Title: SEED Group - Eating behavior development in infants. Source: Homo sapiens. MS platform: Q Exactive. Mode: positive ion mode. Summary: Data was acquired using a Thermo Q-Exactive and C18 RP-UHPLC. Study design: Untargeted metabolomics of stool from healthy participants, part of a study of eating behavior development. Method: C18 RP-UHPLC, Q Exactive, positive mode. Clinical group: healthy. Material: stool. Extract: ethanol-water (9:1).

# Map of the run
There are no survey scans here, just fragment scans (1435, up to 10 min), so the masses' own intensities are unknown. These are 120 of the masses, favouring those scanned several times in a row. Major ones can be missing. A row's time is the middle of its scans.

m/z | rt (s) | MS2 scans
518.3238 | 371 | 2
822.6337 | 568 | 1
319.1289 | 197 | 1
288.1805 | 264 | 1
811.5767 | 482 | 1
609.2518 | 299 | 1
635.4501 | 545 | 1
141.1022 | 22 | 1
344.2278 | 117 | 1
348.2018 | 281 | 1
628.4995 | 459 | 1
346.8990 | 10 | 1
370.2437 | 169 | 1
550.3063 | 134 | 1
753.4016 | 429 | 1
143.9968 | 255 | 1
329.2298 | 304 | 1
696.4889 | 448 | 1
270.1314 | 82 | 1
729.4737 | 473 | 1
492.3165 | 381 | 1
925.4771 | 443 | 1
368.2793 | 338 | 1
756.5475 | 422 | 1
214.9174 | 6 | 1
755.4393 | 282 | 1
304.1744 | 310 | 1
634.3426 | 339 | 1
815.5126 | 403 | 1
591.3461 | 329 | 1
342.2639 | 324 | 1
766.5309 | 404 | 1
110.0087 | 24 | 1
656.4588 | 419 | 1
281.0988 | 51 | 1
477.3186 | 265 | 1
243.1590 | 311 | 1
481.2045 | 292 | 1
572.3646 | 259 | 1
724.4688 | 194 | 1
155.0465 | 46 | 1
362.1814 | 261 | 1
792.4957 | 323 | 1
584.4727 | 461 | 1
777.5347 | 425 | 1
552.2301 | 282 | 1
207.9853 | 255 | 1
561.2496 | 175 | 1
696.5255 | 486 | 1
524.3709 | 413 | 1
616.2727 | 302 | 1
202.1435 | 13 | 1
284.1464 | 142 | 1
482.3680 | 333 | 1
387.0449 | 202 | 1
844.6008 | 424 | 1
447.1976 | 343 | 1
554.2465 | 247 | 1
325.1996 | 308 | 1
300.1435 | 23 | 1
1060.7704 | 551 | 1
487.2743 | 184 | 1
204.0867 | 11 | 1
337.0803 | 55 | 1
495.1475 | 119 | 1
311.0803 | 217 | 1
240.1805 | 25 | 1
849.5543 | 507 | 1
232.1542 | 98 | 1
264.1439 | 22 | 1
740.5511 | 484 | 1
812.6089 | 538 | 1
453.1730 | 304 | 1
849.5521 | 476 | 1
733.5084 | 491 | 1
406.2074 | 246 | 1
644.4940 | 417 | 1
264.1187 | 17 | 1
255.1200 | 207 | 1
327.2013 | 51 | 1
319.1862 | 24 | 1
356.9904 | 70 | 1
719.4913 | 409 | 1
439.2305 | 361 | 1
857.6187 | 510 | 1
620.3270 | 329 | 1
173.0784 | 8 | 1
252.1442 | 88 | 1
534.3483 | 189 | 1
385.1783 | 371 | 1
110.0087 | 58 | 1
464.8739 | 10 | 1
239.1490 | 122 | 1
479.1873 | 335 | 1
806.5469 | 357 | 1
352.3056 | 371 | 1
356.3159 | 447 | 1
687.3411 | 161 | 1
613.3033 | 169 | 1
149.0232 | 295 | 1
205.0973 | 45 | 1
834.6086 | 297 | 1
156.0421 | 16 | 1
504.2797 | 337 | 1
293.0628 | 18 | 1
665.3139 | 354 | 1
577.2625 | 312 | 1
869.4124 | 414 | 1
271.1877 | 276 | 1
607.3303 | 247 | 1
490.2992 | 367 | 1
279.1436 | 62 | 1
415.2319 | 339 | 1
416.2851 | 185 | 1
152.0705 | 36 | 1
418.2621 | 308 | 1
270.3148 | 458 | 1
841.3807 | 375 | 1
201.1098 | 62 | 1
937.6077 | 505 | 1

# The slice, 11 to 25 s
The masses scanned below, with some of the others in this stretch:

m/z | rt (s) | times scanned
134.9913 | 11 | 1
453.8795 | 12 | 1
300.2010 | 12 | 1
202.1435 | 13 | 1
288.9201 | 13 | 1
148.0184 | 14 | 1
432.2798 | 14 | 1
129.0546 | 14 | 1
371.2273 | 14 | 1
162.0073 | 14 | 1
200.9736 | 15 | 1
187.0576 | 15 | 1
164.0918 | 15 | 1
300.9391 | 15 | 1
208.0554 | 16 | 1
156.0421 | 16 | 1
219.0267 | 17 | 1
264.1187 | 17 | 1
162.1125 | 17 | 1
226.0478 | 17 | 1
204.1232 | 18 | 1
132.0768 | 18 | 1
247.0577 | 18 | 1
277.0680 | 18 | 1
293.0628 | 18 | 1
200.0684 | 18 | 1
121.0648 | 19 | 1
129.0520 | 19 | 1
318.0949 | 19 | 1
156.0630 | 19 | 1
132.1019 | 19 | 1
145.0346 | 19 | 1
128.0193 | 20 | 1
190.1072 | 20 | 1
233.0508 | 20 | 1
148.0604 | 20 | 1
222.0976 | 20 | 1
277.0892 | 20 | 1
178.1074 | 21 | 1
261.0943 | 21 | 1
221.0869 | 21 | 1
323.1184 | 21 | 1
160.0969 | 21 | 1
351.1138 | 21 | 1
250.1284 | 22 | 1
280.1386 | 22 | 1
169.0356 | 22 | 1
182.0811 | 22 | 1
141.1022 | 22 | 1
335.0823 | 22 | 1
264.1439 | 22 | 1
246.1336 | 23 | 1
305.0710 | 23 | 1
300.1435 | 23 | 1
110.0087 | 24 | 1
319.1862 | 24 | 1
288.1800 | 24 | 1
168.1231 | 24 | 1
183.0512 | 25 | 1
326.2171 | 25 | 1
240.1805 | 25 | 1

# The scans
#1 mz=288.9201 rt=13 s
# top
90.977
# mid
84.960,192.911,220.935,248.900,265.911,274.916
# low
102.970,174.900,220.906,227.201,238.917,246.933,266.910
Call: Likely inorganic or metal-containing ion.

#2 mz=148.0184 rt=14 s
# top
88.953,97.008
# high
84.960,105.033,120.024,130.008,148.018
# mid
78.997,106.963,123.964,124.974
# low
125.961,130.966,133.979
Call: Precursor loses H2O to 130.008, CO to 120.024. No formula scored well. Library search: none.

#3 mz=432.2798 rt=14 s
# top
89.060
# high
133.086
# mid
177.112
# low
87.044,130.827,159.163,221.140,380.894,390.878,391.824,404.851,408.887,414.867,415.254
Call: [M+NH4]+ of C18H38O10, probably Nonaethylene glycol, OCCOCCOCCOCCOCCOCCOCCOCCOCCO.
Annotated peaks:
89.060: C4H9O2+ from *CCOCCO
177.112: C8H17O4+ from *CCOCCOCCOCCO
415.254: C18H39O10+ loss of NH3
Candidates for C18H38O10 [M+NH4]+, with the chance of each:
Nonaethylene glycol, OCCOCCOCCOCCOCCOCCOCCOCCOCCO, p=86%
other, p=14%

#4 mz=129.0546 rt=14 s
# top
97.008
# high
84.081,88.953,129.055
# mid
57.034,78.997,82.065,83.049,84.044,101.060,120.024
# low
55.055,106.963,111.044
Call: Precursor loses CO to 101.060, CH2O2 to 83.049. By mass alone: 111.044 C6H7O2+, 101.060 C5H9O2+, 84.044 C4H6NO+, 83.049 C5H7O+, 57.034 C3H5O+, 55.055 C4H7+. No formula scored well. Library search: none.

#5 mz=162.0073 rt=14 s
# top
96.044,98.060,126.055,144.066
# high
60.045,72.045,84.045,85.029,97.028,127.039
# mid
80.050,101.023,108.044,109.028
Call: Likely inorganic or metal-containing ion. A better scan would help confirm this.

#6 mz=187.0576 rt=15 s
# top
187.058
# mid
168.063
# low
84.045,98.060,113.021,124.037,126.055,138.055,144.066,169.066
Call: Tentative composition C6H12NaO5+. A better scan would help confirm this.

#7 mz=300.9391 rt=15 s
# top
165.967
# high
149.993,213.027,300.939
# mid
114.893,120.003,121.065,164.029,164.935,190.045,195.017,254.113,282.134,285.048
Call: Likely inorganic or metal-containing ion. A better scan would help confirm this.

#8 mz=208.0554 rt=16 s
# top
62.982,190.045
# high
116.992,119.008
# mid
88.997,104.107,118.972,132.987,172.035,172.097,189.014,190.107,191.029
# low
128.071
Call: Precursor loses NH3 to 191.029, H2O to 190.045, 2 H2O to 172.035, C3H9NO2 to 116.992. No formula scored well. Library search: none.

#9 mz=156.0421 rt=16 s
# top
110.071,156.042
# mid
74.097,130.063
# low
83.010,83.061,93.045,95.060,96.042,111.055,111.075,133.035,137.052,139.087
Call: Tentative composition C3H11NO4P+. This spectrum alone may not be enough to confirm it.

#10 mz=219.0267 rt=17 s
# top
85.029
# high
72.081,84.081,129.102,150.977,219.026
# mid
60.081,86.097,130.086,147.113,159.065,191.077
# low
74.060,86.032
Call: By mass alone: 85.029 C4H5O2+, 74.060 C3H8NO+. No formula scored well. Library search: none.

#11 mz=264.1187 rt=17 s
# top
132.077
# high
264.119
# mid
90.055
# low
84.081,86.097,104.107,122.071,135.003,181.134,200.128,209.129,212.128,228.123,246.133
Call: Tentatively Creatine riboside, CN(CC(=O)O)C(N)=NC1OC(CO)C(O)C1O (C9H17N3O6, [M+H]+).
Annotated peaks:
84.081: C5H10N+
86.097: C5H12N+
90.055: C3H8NO2+
104.107: C5H14NO+
122.071: C6H8N3+
132.077: C4H10N3O2+
264.119: precursor
Candidates for C9H17N3O6 [M+H]+, with the chance of each:
Creatine riboside, CN(CC(=O)O)C(N)=NC1OC(CO)C(O)C1O, p=66%
other, p=34%

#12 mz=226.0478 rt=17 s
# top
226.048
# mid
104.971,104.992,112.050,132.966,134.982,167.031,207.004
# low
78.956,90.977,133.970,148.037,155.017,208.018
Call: By mass alone: 112.050 C4H6N3O+. No formula scored well. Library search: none.

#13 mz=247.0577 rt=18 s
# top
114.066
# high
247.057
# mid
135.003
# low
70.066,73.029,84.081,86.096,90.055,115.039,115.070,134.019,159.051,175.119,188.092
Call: By mass alone: 114.066 C4H8N3O+, 90.055 C3H8NO2+, 86.096 C5H12N+, 73.029 C3H5O2+. No formula scored well. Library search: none.

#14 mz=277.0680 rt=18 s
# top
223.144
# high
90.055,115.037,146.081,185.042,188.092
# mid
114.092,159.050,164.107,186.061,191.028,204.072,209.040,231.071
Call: Tentative composition C12H14NaO6+. This ion alone may not settle the call.

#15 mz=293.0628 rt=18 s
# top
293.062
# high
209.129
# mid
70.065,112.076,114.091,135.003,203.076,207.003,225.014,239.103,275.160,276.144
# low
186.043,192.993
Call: By mass alone: 114.091 C6H12NO+, 112.076 C6H10NO+, 70.065 C4H8N+. No formula scored well. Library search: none.

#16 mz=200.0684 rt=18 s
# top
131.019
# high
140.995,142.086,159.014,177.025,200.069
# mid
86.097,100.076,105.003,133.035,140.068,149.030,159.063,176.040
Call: Tentative composition C7H15KNO3+. This ion alone may not settle the call.

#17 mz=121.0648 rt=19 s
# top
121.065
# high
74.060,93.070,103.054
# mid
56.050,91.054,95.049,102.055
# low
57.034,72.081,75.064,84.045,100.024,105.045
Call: Composition C8H9O+; not identified further.
Annotated peaks:
57.034: C3H5O+ loss of C5H4
91.054: C7H7+ loss of CH2O
93.070: C7H9+ loss of CO
95.049: C6H7O+ loss of C2H2
103.054: C8H7+ loss of H2O
121.065: precursor

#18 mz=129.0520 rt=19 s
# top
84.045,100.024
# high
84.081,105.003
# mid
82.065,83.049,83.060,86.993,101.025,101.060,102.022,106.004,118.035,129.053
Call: By mass alone: 84.045 C4H6NO+, 83.060 C4H7N2+. No formula scored well. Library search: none.

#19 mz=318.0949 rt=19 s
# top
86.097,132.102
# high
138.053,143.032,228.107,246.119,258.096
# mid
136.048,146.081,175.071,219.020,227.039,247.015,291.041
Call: Ion C11H21KNO7+, likely [M+K]+ of C11H21NO7; structure open. This ion alone may not settle the call.
Annotated peaks:
86.097: C5H12N+
132.102: C6H14NO2+
146.081: C6H12NO3+
228.107: C7H18NO7+ loss of C4H3K

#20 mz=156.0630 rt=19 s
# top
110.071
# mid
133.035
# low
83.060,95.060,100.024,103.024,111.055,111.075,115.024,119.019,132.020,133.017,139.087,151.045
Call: Tentative composition C5H11NNaO3+.

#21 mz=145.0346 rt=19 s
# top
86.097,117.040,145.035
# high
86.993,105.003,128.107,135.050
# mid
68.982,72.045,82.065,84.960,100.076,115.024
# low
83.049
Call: Precursor loses CO to 117.040, CH2O to 115.024. No formula scored well. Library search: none.

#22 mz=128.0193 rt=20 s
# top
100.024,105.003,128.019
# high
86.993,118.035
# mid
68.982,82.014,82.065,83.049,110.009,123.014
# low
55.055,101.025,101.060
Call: Reads as magnesium adduct ion (MgC3H6NO3+).

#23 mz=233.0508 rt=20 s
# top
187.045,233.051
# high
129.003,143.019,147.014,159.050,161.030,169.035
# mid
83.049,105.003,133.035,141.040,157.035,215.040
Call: Precursor loses H2O to 215.040, CH2O2 to 187.045, CH2O2 + H2O to 169.035, C2H2O3 to 159.050. No formula scored well. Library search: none.

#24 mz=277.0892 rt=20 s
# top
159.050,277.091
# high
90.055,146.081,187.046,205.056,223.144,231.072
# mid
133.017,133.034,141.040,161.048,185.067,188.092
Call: By mass alone: 146.081 C6H12NO3+, 90.055 C3H8NO2+. No formula scored well. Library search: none.

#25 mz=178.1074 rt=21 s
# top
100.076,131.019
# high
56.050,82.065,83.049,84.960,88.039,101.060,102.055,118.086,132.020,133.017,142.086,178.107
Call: Ion C7H16NO4+, likely [M+H]+ of C7H15NO4; structure open.
Annotated peaks:
56.050: C3H6N+
82.065: C5H8N+
83.049: C5H7O+
88.039: C3H6NO2+ loss of C4H10O2
100.076: C5H10NO+ loss of C2H6O3
101.060: C5H9O2+ loss of C2H7NO2
102.055: C4H8NO2+ loss of C3H8O2
118.086: C5H12NO2+ loss of C2H4O2
142.086: C7H12NO2+ loss of 2 H2O
178.107: precursor
Candidates for C7H15NO4 [M+H]+, with the chance of each:
N-methyldeoxynojirimycin, CN1CC(O)C(O)C(O)C1CO, p=7%
N-(1,3,4-trihydroxypentan-2-yl)acetamide, CC(=O)NC(CO)C(O)C(C)O, p=5%
other, p=88%

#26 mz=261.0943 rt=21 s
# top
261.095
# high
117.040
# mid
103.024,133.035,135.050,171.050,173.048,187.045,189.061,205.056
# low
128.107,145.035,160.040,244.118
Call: No formula scored well. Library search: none.

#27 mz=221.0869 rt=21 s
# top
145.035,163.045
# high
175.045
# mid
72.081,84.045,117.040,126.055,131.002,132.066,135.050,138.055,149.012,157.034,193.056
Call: Precursor loses C2H4 to 193.056, C2H6O to 175.045. No formula scored well. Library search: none.

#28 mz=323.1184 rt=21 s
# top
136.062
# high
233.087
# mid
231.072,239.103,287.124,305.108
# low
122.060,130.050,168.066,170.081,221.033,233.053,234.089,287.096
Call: Precursor loses H2O to 305.108. By mass alone: 168.066 C8H10NO3+, 136.062 C5H6N5+, 122.060 C7H8NO+. No formula scored well. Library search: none.

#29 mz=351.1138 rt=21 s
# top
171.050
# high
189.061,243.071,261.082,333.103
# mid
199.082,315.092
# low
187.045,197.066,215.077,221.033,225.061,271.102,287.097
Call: Precursor loses H2O to 333.103, 2 H2O to 315.092, C6H10O5 to 189.061, C6H12O6 to 171.050. No formula scored well. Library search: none.

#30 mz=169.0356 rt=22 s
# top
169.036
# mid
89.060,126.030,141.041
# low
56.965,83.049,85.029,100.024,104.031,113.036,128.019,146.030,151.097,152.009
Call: Tentatively Uric acid, O=c1[nH]c(=O)c2[nH]c(O)nc2[nH]1 (C5H4N4O3, [M+H]+).

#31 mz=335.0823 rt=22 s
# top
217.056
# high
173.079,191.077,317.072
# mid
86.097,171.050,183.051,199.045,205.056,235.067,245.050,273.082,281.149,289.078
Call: Precursor loses H2O to 317.072, CH2O2 to 289.078. By mass alone: 86.097 C5H12N+. Tentative formulas, best first: C10H15N4O9+, score 0.20. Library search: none.

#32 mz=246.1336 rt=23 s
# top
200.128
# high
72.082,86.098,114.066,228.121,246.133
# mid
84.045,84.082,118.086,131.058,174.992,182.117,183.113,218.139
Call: Composition C11H20NO5+; not identified further. A better scan would help confirm this.

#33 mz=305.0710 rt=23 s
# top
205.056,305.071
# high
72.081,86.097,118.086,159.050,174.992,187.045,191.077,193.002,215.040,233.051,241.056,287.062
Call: Precursor loses CH2O2 + H2O to 241.056. By mass alone: 86.097 C5H12N+, 72.081 C4H10N+. No formula scored well. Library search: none.

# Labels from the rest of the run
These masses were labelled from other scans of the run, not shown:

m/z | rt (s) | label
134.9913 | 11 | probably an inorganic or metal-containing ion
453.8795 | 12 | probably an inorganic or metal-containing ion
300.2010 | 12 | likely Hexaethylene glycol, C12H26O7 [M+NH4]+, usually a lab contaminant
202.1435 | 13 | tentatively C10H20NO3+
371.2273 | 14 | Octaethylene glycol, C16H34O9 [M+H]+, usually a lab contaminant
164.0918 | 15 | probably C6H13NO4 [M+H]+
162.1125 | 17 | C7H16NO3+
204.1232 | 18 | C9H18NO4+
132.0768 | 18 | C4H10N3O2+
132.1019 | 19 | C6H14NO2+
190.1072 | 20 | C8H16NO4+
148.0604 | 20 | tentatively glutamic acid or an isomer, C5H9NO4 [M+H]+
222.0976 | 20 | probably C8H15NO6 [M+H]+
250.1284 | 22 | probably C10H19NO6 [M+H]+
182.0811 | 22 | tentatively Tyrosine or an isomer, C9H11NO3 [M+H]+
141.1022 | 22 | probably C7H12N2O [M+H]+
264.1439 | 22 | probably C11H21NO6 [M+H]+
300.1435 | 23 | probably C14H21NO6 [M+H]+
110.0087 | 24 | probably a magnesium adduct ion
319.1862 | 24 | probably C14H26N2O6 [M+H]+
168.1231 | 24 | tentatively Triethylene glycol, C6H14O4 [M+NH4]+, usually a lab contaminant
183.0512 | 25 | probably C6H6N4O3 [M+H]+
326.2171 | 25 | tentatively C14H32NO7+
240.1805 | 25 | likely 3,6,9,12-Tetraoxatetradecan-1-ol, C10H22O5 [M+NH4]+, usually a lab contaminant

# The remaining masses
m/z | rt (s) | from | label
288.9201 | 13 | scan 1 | probably an inorganic or metal-containing ion
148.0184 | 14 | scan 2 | not assigned
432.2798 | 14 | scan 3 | likely Nonaethylene glycol, C18H38O10 [M+NH4]+, usually a lab contaminant
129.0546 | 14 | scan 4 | not assigned
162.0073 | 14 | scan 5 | probably an inorganic or metal-containing ion
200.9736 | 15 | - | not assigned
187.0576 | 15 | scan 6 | tentatively C6H12NaO5+
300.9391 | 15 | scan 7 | probably an inorganic or metal-containing ion
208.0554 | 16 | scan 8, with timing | probably [M+2Na-H]+ of the molecule that gives 164.0918 (C6H13NO4)
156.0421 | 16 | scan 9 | tentatively C3H11NO4P+
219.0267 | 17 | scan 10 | not assigned
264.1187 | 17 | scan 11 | tentatively Creatine riboside, C9H17N3O6 [M+H]+
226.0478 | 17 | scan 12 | not assigned
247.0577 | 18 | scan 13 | not assigned
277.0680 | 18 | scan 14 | tentatively C12H14NaO6+
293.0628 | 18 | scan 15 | not assigned
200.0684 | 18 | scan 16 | tentatively C7H15KNO3+
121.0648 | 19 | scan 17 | C8H9O+
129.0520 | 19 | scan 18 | not assigned
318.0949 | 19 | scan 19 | probably C11H21NO7 [M+K]+
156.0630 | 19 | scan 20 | tentatively C5H11NNaO3+
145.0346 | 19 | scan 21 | not assigned
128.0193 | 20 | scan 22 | probably a magnesium adduct ion
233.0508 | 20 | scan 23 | not assigned
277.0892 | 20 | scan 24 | not assigned
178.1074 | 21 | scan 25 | probably C7H15NO4 [M+H]+
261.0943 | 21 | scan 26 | not assigned
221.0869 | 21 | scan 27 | not assigned
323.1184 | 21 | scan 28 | not assigned
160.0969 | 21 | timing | probably [M+H-H2O]+ of the molecule that gives 178.1074 (C7H15NO4)
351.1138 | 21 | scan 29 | not assigned
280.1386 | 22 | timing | probably [M+H]+ of the molecule that gives 318.0949 (C11H21NO7)
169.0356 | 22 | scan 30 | tentatively Uric acid, C5H4N4O3 [M+H]+
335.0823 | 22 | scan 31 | not assigned
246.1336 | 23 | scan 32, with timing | probably [M+H-H2O]+ of the molecule that gives 264.1439 (C11H21NO6)
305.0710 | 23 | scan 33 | not assigned
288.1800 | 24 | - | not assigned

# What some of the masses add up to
- At 15 s, 2 masses probably come from one molecule, C6H13NO4: 164.0918 [M+H]+ and 208.0554 [M+2Na-H]+.
- At 19 s, 2 masses probably come from one molecule, C11H21NO7: 318.0949 [M+K]+ and 280.1386 [M+H]+.
- At 21 s, 2 masses probably come from one molecule, C7H15NO4: 178.1074 [M+H]+ and 160.0969 [M+H-H2O]+.
- At 22 s, 2 masses probably come from one molecule, C11H21NO6: 264.1439 [M+H]+ and 246.1336 [M+H-H2O]+.